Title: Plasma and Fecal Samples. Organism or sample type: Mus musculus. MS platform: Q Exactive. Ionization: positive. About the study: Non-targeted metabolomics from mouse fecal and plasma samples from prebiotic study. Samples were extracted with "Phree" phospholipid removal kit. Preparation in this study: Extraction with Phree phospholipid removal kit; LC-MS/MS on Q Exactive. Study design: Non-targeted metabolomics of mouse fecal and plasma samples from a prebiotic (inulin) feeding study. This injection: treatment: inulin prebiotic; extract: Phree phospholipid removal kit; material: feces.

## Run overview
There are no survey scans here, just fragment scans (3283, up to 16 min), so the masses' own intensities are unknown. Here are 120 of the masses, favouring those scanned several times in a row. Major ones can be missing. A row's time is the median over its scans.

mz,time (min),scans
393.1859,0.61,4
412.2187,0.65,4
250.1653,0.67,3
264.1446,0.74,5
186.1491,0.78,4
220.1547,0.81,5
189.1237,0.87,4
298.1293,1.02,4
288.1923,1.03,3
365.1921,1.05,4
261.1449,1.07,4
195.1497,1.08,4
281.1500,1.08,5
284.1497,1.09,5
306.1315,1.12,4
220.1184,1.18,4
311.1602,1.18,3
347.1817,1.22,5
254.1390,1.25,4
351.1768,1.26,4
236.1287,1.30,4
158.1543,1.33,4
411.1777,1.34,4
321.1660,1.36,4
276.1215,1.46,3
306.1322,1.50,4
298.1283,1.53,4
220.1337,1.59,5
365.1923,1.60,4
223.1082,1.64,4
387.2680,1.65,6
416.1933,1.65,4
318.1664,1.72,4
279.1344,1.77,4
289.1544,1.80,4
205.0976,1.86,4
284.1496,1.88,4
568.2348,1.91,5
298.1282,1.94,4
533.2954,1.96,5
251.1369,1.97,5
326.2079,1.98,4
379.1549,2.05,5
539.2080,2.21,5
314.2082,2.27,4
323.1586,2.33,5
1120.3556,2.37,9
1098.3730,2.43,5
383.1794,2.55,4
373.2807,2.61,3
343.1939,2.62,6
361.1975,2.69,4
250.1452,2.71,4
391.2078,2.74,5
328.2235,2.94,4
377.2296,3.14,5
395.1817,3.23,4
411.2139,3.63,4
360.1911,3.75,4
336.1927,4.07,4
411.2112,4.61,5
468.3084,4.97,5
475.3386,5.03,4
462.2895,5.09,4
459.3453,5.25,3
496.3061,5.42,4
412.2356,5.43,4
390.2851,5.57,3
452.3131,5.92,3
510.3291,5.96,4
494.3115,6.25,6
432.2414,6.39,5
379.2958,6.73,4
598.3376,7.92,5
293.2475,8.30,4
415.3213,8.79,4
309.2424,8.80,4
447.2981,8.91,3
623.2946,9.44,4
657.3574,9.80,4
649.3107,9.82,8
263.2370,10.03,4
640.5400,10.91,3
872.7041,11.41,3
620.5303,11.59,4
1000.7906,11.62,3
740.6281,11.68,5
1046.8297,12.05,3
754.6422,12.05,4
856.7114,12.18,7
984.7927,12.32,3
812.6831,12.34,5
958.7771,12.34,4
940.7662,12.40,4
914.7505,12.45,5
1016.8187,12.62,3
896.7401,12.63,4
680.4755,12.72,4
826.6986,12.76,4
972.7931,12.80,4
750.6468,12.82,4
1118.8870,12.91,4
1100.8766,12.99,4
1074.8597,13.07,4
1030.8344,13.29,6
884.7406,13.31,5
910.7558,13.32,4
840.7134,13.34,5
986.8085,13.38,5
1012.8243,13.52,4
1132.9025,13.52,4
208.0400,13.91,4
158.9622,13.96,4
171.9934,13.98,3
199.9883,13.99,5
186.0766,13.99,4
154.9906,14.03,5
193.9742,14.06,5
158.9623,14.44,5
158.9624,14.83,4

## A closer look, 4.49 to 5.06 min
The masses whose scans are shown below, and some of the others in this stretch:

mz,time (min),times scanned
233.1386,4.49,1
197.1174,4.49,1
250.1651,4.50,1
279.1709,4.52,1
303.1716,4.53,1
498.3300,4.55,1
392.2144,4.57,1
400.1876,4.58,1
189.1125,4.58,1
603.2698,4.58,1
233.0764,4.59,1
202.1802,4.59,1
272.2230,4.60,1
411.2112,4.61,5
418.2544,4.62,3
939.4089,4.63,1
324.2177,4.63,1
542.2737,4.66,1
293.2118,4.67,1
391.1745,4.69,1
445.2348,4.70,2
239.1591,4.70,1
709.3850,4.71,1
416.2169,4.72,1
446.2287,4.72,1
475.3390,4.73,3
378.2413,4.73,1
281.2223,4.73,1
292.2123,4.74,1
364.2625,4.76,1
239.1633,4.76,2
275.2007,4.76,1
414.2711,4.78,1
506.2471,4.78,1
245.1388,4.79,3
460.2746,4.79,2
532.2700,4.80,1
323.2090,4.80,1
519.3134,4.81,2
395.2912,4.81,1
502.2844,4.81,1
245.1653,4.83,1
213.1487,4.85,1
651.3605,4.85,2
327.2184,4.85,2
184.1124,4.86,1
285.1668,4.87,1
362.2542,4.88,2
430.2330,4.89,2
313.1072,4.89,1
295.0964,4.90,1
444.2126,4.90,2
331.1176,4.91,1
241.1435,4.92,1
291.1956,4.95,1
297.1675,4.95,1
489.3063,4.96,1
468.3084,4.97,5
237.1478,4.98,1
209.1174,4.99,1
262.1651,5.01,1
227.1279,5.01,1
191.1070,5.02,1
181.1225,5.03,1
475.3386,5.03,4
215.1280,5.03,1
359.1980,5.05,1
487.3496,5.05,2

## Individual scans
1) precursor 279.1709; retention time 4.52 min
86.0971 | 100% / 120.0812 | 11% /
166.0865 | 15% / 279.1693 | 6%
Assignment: Likely H-Leu-Phe-OH, CC(C)CC(N)C(=O)NC(Cc1ccccc1)C(=O)O or a close isomer (C15H22N2O3, [M+H]+). Estimated probability 0.74.
Fragment ions: 279.1693 = precursor; 166.0865 = C9H12NO2+; 120.0812 = C8H10N+; 86.0971 = C5H12N+
Chance of each structure for C15H22N2O3 [M+H]+: H-Leu-Phe-OH, CC(C)CC(N)C(=O)NC(Cc1ccccc1)C(=O)O 26%; H-Ile-Phe, CCC(C)C(N)C(=O)NC(Cc1ccccc1)C(=O)O 6%; something else 68%

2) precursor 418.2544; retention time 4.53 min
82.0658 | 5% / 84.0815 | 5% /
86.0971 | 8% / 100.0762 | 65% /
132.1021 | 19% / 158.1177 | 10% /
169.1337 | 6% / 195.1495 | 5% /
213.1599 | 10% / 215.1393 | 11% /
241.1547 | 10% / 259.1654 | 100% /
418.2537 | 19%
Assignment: Tentative composition C19H36N3O7+. Estimated probability 0.58.
Fragment ions: 418.2537 = precursor; 259.1654 = C12H23N2O4+; 241.1547 = C12H21N2O3+; 215.1393 = C10H19N2O3+; 213.1599 = C11H21N2O2+; 195.1495 = C11H19N2O+; 169.1337 = C9H17N2O+; 158.1177 = C8H16NO2+; 132.1021 = C6H14NO2+; 100.0762 = C5H10NO+; 86.0971 = C5H12N+; 84.0815 = C5H10N+; 82.0658 = C5H8N+

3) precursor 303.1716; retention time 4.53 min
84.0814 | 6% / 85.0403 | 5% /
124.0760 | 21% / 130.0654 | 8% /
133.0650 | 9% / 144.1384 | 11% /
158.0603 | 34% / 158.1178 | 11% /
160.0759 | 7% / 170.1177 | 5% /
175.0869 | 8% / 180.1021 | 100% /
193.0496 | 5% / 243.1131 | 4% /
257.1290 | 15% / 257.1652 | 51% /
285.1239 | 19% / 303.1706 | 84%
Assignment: Likely formula C17H22N2O3 ([M+H]+, ion C17H23N2O3+). Estimated probability 0.73.
Fragment ions: 303.1706 = precursor; 257.1652 = C16H21N2O+; 257.1290 = C15H17N2O2+; 243.1131 = C14H15N2O2+; 180.1021 = C10H14NO2+; 175.0869 = C10H11N2O+; 170.1177 = C9H16NO2+; 160.0759 = C10H10NO+; 158.1178 = C8H16NO2+; 158.0603 = C10H8NO+; 144.1384 = C8H18NO+; 133.0650 = C9H9O+; 130.0654 = C9H8N+; 124.0760 = C7H10NO+; 85.0403 = C3H5N2O+; 84.0814 = C5H10N+

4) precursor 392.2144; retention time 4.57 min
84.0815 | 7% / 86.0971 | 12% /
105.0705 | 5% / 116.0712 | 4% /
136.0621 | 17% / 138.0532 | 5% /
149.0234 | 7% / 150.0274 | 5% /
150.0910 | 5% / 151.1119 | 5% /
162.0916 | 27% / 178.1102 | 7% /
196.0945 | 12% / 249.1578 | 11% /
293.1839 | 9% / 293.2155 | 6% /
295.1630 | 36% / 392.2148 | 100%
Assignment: Tentative composition C18H31N3NaO5+. A better scan would help confirm this. Estimated probability 0.61.
Fragment ions: 392.2148 = precursor; 295.1630 = C13H24N2NaO4+; 293.1839 = C14H26N2NaO3+; 249.1578 = C12H22N2NaO2+; 196.0945 = C8H15NNaO3+; 178.1102 = C10H14N2O+•; 162.0916 = C10H12NO+; 151.1119 = C10H15O+; 150.0910 = C9H12NO+; 150.0274 = C4H5N3NaO2+; 149.0234 = C8H5O3+; 138.0532 = C5H9NNaO2+; 116.0712 = C5H10NO2+; 105.0705 = C8H9+; 86.0971 = C5H12N+; 84.0815 = C5H10N+

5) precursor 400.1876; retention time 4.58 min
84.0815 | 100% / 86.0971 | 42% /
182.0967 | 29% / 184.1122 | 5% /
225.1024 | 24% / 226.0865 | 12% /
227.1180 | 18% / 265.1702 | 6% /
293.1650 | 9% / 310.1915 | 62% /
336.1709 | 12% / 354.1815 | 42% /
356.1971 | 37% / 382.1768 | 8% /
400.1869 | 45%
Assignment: Tentative composition C21H26N3O5+. Estimated probability 0.78.
Fragment ions: 400.1869 = precursor; 382.1768 = C21H24N3O4+; 356.1971 = C20H26N3O3+; 354.1815 = C20H24N3O3+; 336.1709 = C20H22N3O2+; 310.1915 = C19H24N3O+; 293.1650 = C19H21N2O+; 265.1702 = C18H21N2+; 227.1180 = C14H15N2O+; 226.0865 = C14H12NO2+; 225.1024 = C14H13N2O+; 184.1122 = C13H14N+; 182.0967 = C13H12N+; 86.0971 = C5H12N+; 84.0815 = C5H10N+

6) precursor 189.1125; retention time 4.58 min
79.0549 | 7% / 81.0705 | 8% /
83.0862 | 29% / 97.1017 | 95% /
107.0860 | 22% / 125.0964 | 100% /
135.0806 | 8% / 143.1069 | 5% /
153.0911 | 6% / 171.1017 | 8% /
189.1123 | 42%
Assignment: Azelaic acid, C9H16O4, [M+H]+, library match (level 2). SMILES O=C(O)CCCCCCCC(=O)O Lipid shorthand: FA 9:1;O2.
Fragment ions: 189.1123 = precursor; 171.1017 = C9H15O3+; 153.0911 = C9H13O2+; 143.1069 = C8H15O2+; 135.0806 = C9H11O+; 125.0964 = C8H13O+; 107.0860 = C8H11+; 97.1017 = C7H13+; 83.0862 = C6H11+; 81.0705 = C6H9+; 79.0549 = C6H7+

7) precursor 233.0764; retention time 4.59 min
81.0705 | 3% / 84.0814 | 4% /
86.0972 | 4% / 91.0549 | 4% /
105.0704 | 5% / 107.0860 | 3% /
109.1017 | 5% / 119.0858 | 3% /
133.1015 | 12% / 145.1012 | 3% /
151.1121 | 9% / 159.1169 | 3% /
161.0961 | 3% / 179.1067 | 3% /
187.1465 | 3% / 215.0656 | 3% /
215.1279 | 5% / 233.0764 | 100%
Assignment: Comes out with scan 6, and the two masses fit one molecule, C9H16O4, as [M+H]+ there and [M+2Na-H]+ here. Going by this scan only: Mass differences fit H2O to 215.0656. Small ions: 133.1015 C10H13+, 119.0858 C9H11+, 107.0860 C8H11+, 105.0704 C8H9+, 91.0549 C7H7+, 81.0705 C6H9+.

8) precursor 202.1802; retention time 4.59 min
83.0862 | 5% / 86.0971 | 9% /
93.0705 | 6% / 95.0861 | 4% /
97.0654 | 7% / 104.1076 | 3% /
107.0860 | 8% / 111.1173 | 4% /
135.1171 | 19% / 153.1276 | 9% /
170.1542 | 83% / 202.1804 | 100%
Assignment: Likely formula C11H23NO2 ([M+H]+, ion C11H24NO2+). Estimated probability 0.98.
Fragment ions: 202.1804 = precursor; 170.1542 = C10H20NO+; 153.1276 = C10H17O+; 135.1171 = C10H15+; 111.1173 = C8H15+; 107.0860 = C8H11+; 104.1076 = C5H14NO+; 97.0654 = C6H9O+; 95.0861 = C7H11+; 93.0705 = C7H9+; 86.0971 = C5H12N+; 83.0862 = C6H11+

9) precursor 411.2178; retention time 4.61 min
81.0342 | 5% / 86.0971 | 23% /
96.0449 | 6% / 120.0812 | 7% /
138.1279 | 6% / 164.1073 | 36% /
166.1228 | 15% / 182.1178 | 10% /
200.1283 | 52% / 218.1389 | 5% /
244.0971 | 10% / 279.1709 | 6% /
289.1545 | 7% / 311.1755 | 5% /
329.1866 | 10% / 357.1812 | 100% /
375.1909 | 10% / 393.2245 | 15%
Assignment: Small ions: 164.1073 C10H14NO+, 138.1279 C9H16N+, 120.0812 C8H10N+, 96.0449 C5H6NO+, 86.0971 C5H12N+.

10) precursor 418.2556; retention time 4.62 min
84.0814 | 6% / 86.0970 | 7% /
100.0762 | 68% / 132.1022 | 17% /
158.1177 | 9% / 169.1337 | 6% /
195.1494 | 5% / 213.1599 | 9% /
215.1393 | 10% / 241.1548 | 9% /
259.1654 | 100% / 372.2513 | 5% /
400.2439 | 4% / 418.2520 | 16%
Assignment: Tentative composition C19H36N3O7+. Estimated probability 0.58.
Fragment ions: 418.2520 = precursor; 400.2439 = C19H34N3O6+; 372.2513 = C18H34N3O5+; 259.1654 = C12H23N2O4+; 241.1548 = C12H21N2O3+; 215.1393 = C10H19N2O3+; 213.1599 = C11H21N2O2+; 195.1494 = C11H19N2O+; 169.1337 = C9H17N2O+; 158.1177 = C8H16NO2+; 132.1022 = C6H14NO2+; 100.0762 = C5H10NO+; 86.0970 = C5H12N+; 84.0814 = C5H10N+

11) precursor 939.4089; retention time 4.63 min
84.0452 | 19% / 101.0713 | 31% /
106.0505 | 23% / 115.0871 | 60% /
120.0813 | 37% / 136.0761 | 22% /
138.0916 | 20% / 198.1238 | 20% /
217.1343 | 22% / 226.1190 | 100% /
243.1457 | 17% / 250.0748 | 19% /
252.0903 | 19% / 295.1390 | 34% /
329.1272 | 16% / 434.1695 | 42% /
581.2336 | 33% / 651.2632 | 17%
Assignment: Small ions: 138.0916 C8H12NO+, 136.0761 C8H10NO+, 120.0813 C8H10N+, 115.0871 C5H11N2O+, 106.0505 C3H8NO3+, 101.0713 C4H9N2O+, 84.0452 C4H6NO+.

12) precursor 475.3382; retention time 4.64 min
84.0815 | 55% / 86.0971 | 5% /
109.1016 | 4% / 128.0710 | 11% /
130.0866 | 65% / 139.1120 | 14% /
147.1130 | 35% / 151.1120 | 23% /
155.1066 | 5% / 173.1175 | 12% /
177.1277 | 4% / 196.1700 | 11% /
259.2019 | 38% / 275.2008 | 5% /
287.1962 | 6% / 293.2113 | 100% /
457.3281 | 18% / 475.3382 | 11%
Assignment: Mass differences fit H2O to 457.3281. Small ions: 173.1175 C9H17O3+, 151.1120 C10H15O+, 147.1130 C6H15N2O2+, 139.1120 C9H15O+, 130.0866 C6H12NO2+, 128.0710 C6H10NO2+, 84.0815 C5H10N+.

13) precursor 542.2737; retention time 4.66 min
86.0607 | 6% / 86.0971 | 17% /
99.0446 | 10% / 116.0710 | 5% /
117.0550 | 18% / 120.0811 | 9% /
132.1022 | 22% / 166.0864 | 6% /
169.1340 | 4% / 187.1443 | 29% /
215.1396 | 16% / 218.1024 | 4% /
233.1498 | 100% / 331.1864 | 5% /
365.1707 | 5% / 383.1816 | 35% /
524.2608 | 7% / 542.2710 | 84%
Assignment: Likely formula C25H39N3O10 ([M+H]+, ion C25H40N3O10+). Estimated probability 0.90.
Fragment ions: 542.2710 = precursor; 524.2608 = C25H38N3O9+; 383.1816 = C18H27N2O7+; 365.1707 = C18H25N2O6+; 331.1864 = C15H27N2O6+; 233.1498 = C10H21N2O4+; 218.1024 = C9H16NO5+; 215.1396 = C10H19N2O3+; 187.1443 = C9H19N2O2+; 169.1340 = C9H17N2O+; 166.0864 = C9H12NO2+; 132.1022 = C6H14NO2+; 120.0811 = C8H10N+; 117.0550 = C5H9O3+; 116.0710 = C5H10NO2+; 99.0446 = C5H7O2+; 86.0971 = C5H12N+; 86.0607 = C4H8NO+

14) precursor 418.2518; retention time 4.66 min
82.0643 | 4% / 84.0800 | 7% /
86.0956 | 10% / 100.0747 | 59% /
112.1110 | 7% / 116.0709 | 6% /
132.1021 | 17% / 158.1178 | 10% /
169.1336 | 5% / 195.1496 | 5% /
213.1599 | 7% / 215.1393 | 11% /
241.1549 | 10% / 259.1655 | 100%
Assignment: Small ions: 158.1178 C8H16NO2+, 132.1021 C6H14NO2+, 116.0709 C5H10NO2+.

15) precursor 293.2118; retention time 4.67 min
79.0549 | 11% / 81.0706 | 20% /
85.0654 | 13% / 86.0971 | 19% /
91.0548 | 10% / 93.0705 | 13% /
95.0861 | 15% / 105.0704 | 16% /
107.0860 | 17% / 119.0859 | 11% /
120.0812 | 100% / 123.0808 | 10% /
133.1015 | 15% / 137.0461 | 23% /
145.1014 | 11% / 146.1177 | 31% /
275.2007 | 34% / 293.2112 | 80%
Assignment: Mass differences fit H2O to 275.2007. Small ions: 145.1014 C11H13+, 133.1015 C10H13+, 123.0808 C8H11O+, 119.0859 C9H11+, 107.0860 C8H11+, 105.0704 C8H9+, 95.0861 C7H11+, 93.0705 C7H9+, 91.0548 C7H7+, 86.0971 C5H12N+, 85.0654 C5H9O+, 81.0706 C6H9+, 79.0549 C6H7+.

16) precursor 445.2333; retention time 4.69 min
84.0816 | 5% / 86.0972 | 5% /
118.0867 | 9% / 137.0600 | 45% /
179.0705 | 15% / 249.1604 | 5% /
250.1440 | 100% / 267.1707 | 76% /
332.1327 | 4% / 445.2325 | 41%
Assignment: Tentatively JBIR-94, COc1cc(CCC(=O)NCCCCNC(=O)CCc2ccc(O)c(OC)c2)ccc1O (C24H32N2O6, [M+H]+). Estimated probability 0.66. Class: Phenols.
Fragment ions: 445.2325 = precursor; 267.1707 = C14H23N2O3+; 250.1440 = C14H20NO3+; 249.1604 = C14H21N2O2+; 179.0705 = C10H11O3+; 137.0600 = C8H9O2+; 118.0867 = C5H12NO2+; 86.0972 = C5H12N+; 84.0816 = C5H10N+
Chance of each structure for C24H32N2O6 [M+H]+: JBIR-94, COc1cc(CCC(=O)NCCCCNC(=O)CCc2ccc(O)c(OC)c2)ccc1O 66%; something else 34%

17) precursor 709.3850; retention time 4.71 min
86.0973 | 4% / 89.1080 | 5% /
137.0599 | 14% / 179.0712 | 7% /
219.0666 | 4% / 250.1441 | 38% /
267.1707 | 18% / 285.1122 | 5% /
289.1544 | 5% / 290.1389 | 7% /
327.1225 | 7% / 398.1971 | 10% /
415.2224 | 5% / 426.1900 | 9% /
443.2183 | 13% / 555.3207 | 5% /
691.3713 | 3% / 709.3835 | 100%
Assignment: Level 4: C36H49FN8O6 | [M+H]+.
Fragment ions: 709.3835 = precursor; 691.3713 = C36H48FN8O5+; 267.1707 = C14H23N2O3+; 250.1441 = C14H20NO3+; 137.0599 = C8H9O2+; 89.1080 = C4H13N2+; 86.0973 = C5H12N+

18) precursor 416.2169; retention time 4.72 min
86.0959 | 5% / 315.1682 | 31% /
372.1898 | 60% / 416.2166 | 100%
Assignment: Likely formula C20H31N3O5 ([M+Na]+, ion C20H31N3NaO5+). Estimated probability 0.78.
Fragment ions: 416.2166 = precursor; 372.1898 = C18H27N3NaO4+; 315.1682 = C16H24N2NaO3+; 86.0959 = C5H12N+

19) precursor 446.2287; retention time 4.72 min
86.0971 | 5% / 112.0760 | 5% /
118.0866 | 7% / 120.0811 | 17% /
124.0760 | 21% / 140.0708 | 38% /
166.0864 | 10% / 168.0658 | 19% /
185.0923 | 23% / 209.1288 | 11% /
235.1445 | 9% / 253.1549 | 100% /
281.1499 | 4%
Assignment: Ranked ion formulas (unconfirmed): C23H32N3O6+, score 0.81. If right, neutral C23H31N3O6, [M+H]+. If C23H32N3O6+: fragments: 281.1499 C14H21N2O4+, 253.1549 C13H21N2O3+, 235.1445 C13H19N2O2+, 209.1288 C11H17N2O2+, 185.0923 C8H13N2O3+, 168.0658 C8H10NO3+, 166.0864 C9H12NO2+, 140.0708 C7H10NO2+, 124.0760 C7H10NO+, 120.0811 C8H10N+, 118.0866 C5H12NO2+, 112.0760 C6H10NO+, 86.0971 C5H12N+.

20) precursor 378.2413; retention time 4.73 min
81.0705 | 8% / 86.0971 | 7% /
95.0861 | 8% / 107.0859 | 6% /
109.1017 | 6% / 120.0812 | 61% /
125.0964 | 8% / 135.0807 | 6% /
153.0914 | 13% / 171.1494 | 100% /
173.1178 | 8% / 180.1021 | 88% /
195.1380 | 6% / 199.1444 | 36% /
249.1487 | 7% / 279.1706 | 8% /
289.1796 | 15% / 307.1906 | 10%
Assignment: Likely formula C20H31N3O4 ([M+H]+, ion C20H32N3O4+). Estimated probability 0.94.
Fragment ions: 307.1906 = C18H27O4+; 289.1796 = C18H25O3+; 279.1706 = C15H23N2O3+; 249.1487 = C15H21O3+; 199.1444 = C10H19N2O2+; 195.1380 = C12H19O2+; 180.1021 = C10H14NO2+; 173.1178 = C9H17O3+; 171.1494 = C9H19N2O+; 153.0914 = C9H13O2+; 135.0807 = C9H11O+; 125.0964 = C8H13O+; 120.0812 = C8H10N+; 109.1017 = C8H13+; 107.0859 = C8H11+; 95.0861 = C7H11+; 86.0971 = C5H12N+; 81.0705 = C6H9+
Chance of each structure for C20H31N3O4 [M+H]+: COC(=O)C(Cc1ccccc1)NC(=O)C(NC(=O)C(N)C(C)C)C(C)C (in silico) 21%; something else 79%

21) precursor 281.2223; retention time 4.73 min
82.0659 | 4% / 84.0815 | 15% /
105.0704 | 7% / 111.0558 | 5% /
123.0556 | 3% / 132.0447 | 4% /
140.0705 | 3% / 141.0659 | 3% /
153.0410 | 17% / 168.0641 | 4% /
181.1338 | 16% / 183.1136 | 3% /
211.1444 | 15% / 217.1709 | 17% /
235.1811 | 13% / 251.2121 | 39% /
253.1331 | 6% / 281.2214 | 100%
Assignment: Mass differences fit CH2O to 251.2121, C2H6O to 235.1811. Small ions: 141.0659 C6H9N2O2+, 123.0556 C6H7N2O+, 111.0558 C5H7N2O+, 105.0704 C8H9+, 84.0815 C5H10N+, 82.0659 C5H8N+.

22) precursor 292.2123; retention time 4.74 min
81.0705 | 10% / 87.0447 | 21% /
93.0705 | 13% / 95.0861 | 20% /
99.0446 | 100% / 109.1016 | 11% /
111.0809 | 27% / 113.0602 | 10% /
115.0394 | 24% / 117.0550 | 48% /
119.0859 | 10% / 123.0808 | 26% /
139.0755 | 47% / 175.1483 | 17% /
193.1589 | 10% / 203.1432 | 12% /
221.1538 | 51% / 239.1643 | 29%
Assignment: Tentatively the lipid FA 14:1;O3 (C14H26O5, [M+NH4]+). Estimated probability 0.70.
Fragment ions: 239.1643 = C14H23O3+; 221.1538 = C14H21O2+; 203.1432 = C14H19O+; 193.1589 = C13H21O+; 175.1483 = C13H19+; 139.0755 = C8H11O2+; 123.0808 = C8H11O+; 119.0859 = C9H11+; 117.0550 = C5H9O3+; 115.0394 = C5H7O3+; 113.0602 = C6H9O2+; 111.0809 = C7H11O+; 109.1016 = C8H13+; 99.0446 = C5H7O2+; 95.0861 = C7H11+; 93.0705 = C7H9+; 87.0447 = C4H7O2+; 81.0705 = C6H9+

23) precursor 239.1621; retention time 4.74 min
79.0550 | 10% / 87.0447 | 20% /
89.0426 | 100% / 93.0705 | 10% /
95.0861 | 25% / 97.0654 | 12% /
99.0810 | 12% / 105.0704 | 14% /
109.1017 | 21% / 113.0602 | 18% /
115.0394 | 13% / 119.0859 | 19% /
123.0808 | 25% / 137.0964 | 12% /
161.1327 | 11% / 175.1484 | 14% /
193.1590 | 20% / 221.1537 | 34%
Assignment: Small ions: 99.0810 C6H11O+, 87.0447 C4H7O2+.

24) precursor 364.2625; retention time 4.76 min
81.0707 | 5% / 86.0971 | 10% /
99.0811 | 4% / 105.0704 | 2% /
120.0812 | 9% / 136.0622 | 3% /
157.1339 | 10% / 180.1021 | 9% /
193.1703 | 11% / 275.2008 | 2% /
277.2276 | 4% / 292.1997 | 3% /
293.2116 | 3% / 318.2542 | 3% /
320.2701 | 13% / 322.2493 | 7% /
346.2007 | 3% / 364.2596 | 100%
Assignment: Small ions: 157.1339 C8H17N2O+, 136.0622 C5H6N5+, 120.0812 C8H10N+, 105.0704 C8H9+, 99.0811 C6H11O+, 86.0971 C5H12N+, 81.0707 C6H9+.

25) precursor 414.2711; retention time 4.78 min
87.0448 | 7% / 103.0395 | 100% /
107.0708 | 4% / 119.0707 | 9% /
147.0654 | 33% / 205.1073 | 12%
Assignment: Tentative composition C18H40NO9+. Estimated probability 0.61.
Fragment ions: 205.1073 = C9H17O5+; 147.0654 = C6H11O4+; 119.0707 = C5H11O3+; 107.0708 = C4H11O3+; 103.0395 = C4H7O3+; 87.0448 = C4H7O2+

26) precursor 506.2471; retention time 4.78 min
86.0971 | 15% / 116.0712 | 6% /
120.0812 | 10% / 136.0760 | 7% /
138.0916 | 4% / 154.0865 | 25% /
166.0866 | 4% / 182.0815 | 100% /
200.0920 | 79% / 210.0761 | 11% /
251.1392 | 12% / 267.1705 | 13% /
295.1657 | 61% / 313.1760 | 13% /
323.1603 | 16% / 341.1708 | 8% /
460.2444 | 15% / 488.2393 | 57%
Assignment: Likely formula C25H35N3O8 ([M+H]+, ion C25H36N3O8+). Estimated probability 0.77.
Fragment ions: 488.2393 = C25H34N3O7+; 460.2444 = C24H34N3O6+; 341.1708 = C16H25N2O6+; 323.1603 = C16H23N2O5+; 313.1760 = C15H25N2O5+; 295.1657 = C15H23N2O4+; 267.1705 = C14H23N2O3+; 251.1392 = C13H19N2O3+; 210.0761 = C10H12NO4+; 200.0920 = C9H14NO4+; 182.0815 = C9H12NO3+; 166.0866 = C9H12NO2+; 154.0865 = C8H12NO2+; 138.0916 = C8H12NO+; 136.0760 = C8H10NO+; 120.0812 = C8H10N+; 116.0712 = C5H10NO2+; 86.0971 = C5H12N+

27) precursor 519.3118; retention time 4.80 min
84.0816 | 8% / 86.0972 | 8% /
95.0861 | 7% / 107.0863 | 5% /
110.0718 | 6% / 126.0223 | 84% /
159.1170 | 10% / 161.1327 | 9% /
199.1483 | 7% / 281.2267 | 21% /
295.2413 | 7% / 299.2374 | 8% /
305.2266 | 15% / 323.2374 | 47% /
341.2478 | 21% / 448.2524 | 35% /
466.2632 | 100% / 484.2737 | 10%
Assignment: Likely formula C25H43NO7S ([M+NH4]+, ion C25H47N2O7S+). Estimated probability 0.95. Class: Steroids and steroid derivatives.
Fragment ions: 484.2737 = C25H42NO6S+; 466.2632 = C25H40NO5S+; 448.2524 = C25H38NO4S+; 341.2478 = C23H33O2+; 281.2267 = C21H29+; 199.1483 = C15H19+; 161.1327 = C12H17+; 159.1170 = C12H15+; 126.0223 = C2H8NO3S+; 107.0863 = C8H11+; 95.0861 = C7H11+; 86.0972 = C5H12N+; 84.0816 = C5H10N+
Chance of each structure for C25H43NO7S [M+NH4]+: CC(CC(=O)NCCS(=O)(=O)O)C1CCC2C3C(O)CC4CC(O)CCC4(C)C3CC(O)C12C 16%; CC(CC(=O)NCCS(=O)(=O)O)C1CCC2C3C(O)C(O)C4CC(O)CCC4(C)C3CCC12C (in silico) 12%; CC12CCC(O)CC1CC(O)C1C2CC(O)C2(C)C(CCCC(=O)NCCS(=O)(=O)O)CCC12 4%; something else 68%

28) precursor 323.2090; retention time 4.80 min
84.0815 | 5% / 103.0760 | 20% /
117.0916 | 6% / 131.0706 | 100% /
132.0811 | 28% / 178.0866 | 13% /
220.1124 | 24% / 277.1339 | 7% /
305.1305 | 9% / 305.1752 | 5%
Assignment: Small ions: 132.0811 C9H10N+, 131.0706 C6H11O3+, 117.0916 C6H13O2+, 103.0760 C5H11O2+.

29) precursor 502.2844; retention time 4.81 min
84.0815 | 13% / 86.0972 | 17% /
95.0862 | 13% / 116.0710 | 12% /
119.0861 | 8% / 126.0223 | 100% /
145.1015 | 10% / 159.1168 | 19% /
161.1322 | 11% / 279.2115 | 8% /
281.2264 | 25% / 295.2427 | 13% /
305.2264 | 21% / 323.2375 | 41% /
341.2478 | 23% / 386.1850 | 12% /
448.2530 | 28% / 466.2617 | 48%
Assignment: Likely formula C25H43NO7S ([M+H]+, ion C25H44NO7S+). Estimated probability 0.94. Class: Steroids and steroid derivatives.
Fragment ions: 466.2617 = C25H40NO5S+; 448.2530 = C25H38NO4S+; 341.2478 = C23H33O2+; 323.2375 = C23H31O+; 305.2264 = C23H29+; 295.2427 = C22H31+; 161.1322 = C12H17+; 159.1168 = C12H15+; 145.1015 = C11H13+; 126.0223 = C2H8NO3S+; 119.0861 = C9H11+; 116.0710 = C5H10NO2+; 95.0862 = C7H11+; 86.0972 = C5H12N+; 84.0815 = C5H10N+
Chance of each structure for C25H43NO7S [M+H]+: CC(CC(=O)NCCS(=O)(=O)O)C1CCC2C3C(O)C(O)C4CC(O)CCC4(C)C3CCC12C (in silico) 13%; CC(CC(=O)NCCS(=O)(=O)O)C1CCC2C3C(O)CC4CC(O)CCC4(C)C3CC(O)C12C 6%; CC12CCC(O)CC1CC(O)C1C2CCC2(C)C(C(CO)CC(=O)NCCS(=O)(=O)O)CCC12 (in silico) 3%; something else 78%

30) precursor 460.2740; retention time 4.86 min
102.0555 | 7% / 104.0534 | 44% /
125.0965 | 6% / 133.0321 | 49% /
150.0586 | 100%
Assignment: Tentative composition C23H42NO6S+. A better scan would help confirm this. Estimated probability 0.74.
Fragment ions: 150.0586 = C5H12NO2S+; 133.0321 = C5H9O2S+; 125.0965 = C8H13O+; 104.0534 = C4H10NS+; 102.0555 = C4H8NO2+

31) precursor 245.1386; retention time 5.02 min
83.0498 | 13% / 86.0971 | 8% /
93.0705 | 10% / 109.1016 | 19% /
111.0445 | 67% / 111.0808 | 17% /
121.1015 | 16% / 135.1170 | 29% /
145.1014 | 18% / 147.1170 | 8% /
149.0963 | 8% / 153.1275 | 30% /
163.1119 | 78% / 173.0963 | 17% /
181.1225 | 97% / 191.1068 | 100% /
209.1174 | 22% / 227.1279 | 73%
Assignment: Likely formula C12H20O5 ([M+H]+, ion C12H21O5+). Estimated probability 0.98.
Fragment ions: 227.1279 = C12H19O4+; 209.1174 = C12H17O3+; 191.1068 = C12H15O2+; 181.1225 = C11H17O2+; 173.0963 = C12H13O+; 163.1119 = C11H15O+; 153.1275 = C10H17O+; 149.0963 = C10H13O+; 147.1170 = C11H15+; 145.1014 = C11H13+; 135.1170 = C10H15+; 121.1015 = C9H13+; 111.0808 = C7H11O+; 111.0445 = C6H7O2+; 109.1016 = C8H13+; 93.0705 = C7H9+; 83.0498 = C5H7O+
Chance of each structure for C12H20O5 [M+H]+: 4-Oxododecanedioic acid, O=C(O)CCCCCCCC(=O)CCC(=O)O 18%; something else 82%

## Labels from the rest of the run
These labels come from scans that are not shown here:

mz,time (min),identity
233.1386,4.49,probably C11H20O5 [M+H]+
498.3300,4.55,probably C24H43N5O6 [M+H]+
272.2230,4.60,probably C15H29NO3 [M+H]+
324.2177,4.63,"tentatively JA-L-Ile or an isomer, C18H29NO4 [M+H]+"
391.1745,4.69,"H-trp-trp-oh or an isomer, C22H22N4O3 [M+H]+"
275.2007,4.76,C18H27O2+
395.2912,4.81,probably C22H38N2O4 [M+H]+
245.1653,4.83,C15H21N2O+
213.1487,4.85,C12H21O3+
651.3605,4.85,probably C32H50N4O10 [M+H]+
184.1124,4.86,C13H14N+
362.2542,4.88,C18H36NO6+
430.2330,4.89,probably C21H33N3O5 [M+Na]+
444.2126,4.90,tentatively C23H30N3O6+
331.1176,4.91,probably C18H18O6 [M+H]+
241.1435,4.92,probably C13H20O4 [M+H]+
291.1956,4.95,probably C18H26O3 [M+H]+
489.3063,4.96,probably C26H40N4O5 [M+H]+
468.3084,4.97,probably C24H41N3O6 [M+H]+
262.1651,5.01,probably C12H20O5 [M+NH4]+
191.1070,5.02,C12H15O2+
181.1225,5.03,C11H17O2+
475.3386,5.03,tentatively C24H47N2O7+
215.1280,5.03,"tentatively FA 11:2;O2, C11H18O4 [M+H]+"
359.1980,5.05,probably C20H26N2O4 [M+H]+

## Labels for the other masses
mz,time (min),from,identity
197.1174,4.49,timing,probably [M+H-2H2O]+ of the molecule that gives 233.1386 (C11H20O5)
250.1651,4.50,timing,probably [M+NH4]+ of the molecule that gives 233.1386 (C11H20O5)
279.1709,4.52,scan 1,"likely H-Leu-Phe-OH or an isomer, C15H22N2O3 [M+H]+"
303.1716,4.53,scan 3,probably C17H22N2O3 [M+H]+
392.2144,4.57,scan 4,tentatively C18H31N3NaO5+
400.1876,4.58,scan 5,tentatively C21H26N3O5+
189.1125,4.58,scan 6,"putatively Azelaic acid, C9H16O4 [M+H]+"
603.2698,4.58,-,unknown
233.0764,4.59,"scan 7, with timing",probably [M+2Na-H]+ of the molecule that gives 189.1125 (putatively Azelaic acid)
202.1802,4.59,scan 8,probably C11H23NO2 [M+H]+
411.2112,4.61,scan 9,unknown
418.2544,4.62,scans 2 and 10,tentatively C19H36N3O7+
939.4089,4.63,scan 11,unknown
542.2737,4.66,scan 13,probably C25H39N3O10 [M+H]+
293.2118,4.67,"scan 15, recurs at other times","unknown (perhaps background, or a peak's tail)"
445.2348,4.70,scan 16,"tentatively JBIR-94, C24H32N2O6 [M+H]+"
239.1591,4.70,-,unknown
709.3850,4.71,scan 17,probably C36H49FN8O6 [M+H]+
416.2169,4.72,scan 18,probably C20H31N3O5 [M+Na]+
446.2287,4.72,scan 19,unknown
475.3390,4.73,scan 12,unknown
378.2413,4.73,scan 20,probably C20H31N3O4 [M+H]+
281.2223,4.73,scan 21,unknown
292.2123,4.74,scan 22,"tentatively FA 14:1;O3, C14H26O5 [M+NH4]+"
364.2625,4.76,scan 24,unknown
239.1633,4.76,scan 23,unknown
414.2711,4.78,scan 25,tentatively C18H40NO9+
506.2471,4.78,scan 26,probably C25H35N3O8 [M+H]+
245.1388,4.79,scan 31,probably C12H20O5 [M+H]+
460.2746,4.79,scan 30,tentatively C23H42NO6S+
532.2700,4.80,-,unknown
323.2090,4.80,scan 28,unknown
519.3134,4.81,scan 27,probably C25H43NO7S [M+NH4]+
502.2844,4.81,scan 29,probably C25H43NO7S [M+H]+
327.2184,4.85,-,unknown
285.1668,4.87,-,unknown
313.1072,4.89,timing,probably [M+H-H2O]+ of the molecule that gives 331.1176 (C18H18O6)
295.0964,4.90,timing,probably [M+H-2H2O]+ of the molecule that gives 331.1176 (C18H18O6)
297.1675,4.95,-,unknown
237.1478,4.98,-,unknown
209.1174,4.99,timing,probably [M+H-2H2O]+ of the molecule that gives 262.1651 (C12H20O5)
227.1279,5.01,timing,probably [M+H-H2O]+ of the molecule that gives 262.1651 (C12H20O5)
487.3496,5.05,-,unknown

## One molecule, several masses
- At 4.49 min, 3 masses probably come from one molecule, C11H20O5: 233.1386 [M+H]+, 250.1651 [M+NH4]+ and 197.1174 [M+H-2H2O]+.
- At 4.58 min, 2 masses probably come from one molecule, putatively Azelaic acid (C9H16O4): 189.1125 [M+H]+ and 233.0764 [M+2Na-H]+.
- At 4.91 min, 3 masses probably come from one molecule, C18H18O6: 331.1176 [M+H]+, 313.1072 [M+H-H2O]+ and 295.0964 [M+H-2H2O]+.
- At 5.01 min, 3 masses probably come from one molecule, C12H20O5: 262.1651 [M+NH4]+, 227.1279 [M+H-H2O]+ and 209.1174 [M+H-2H2O]+.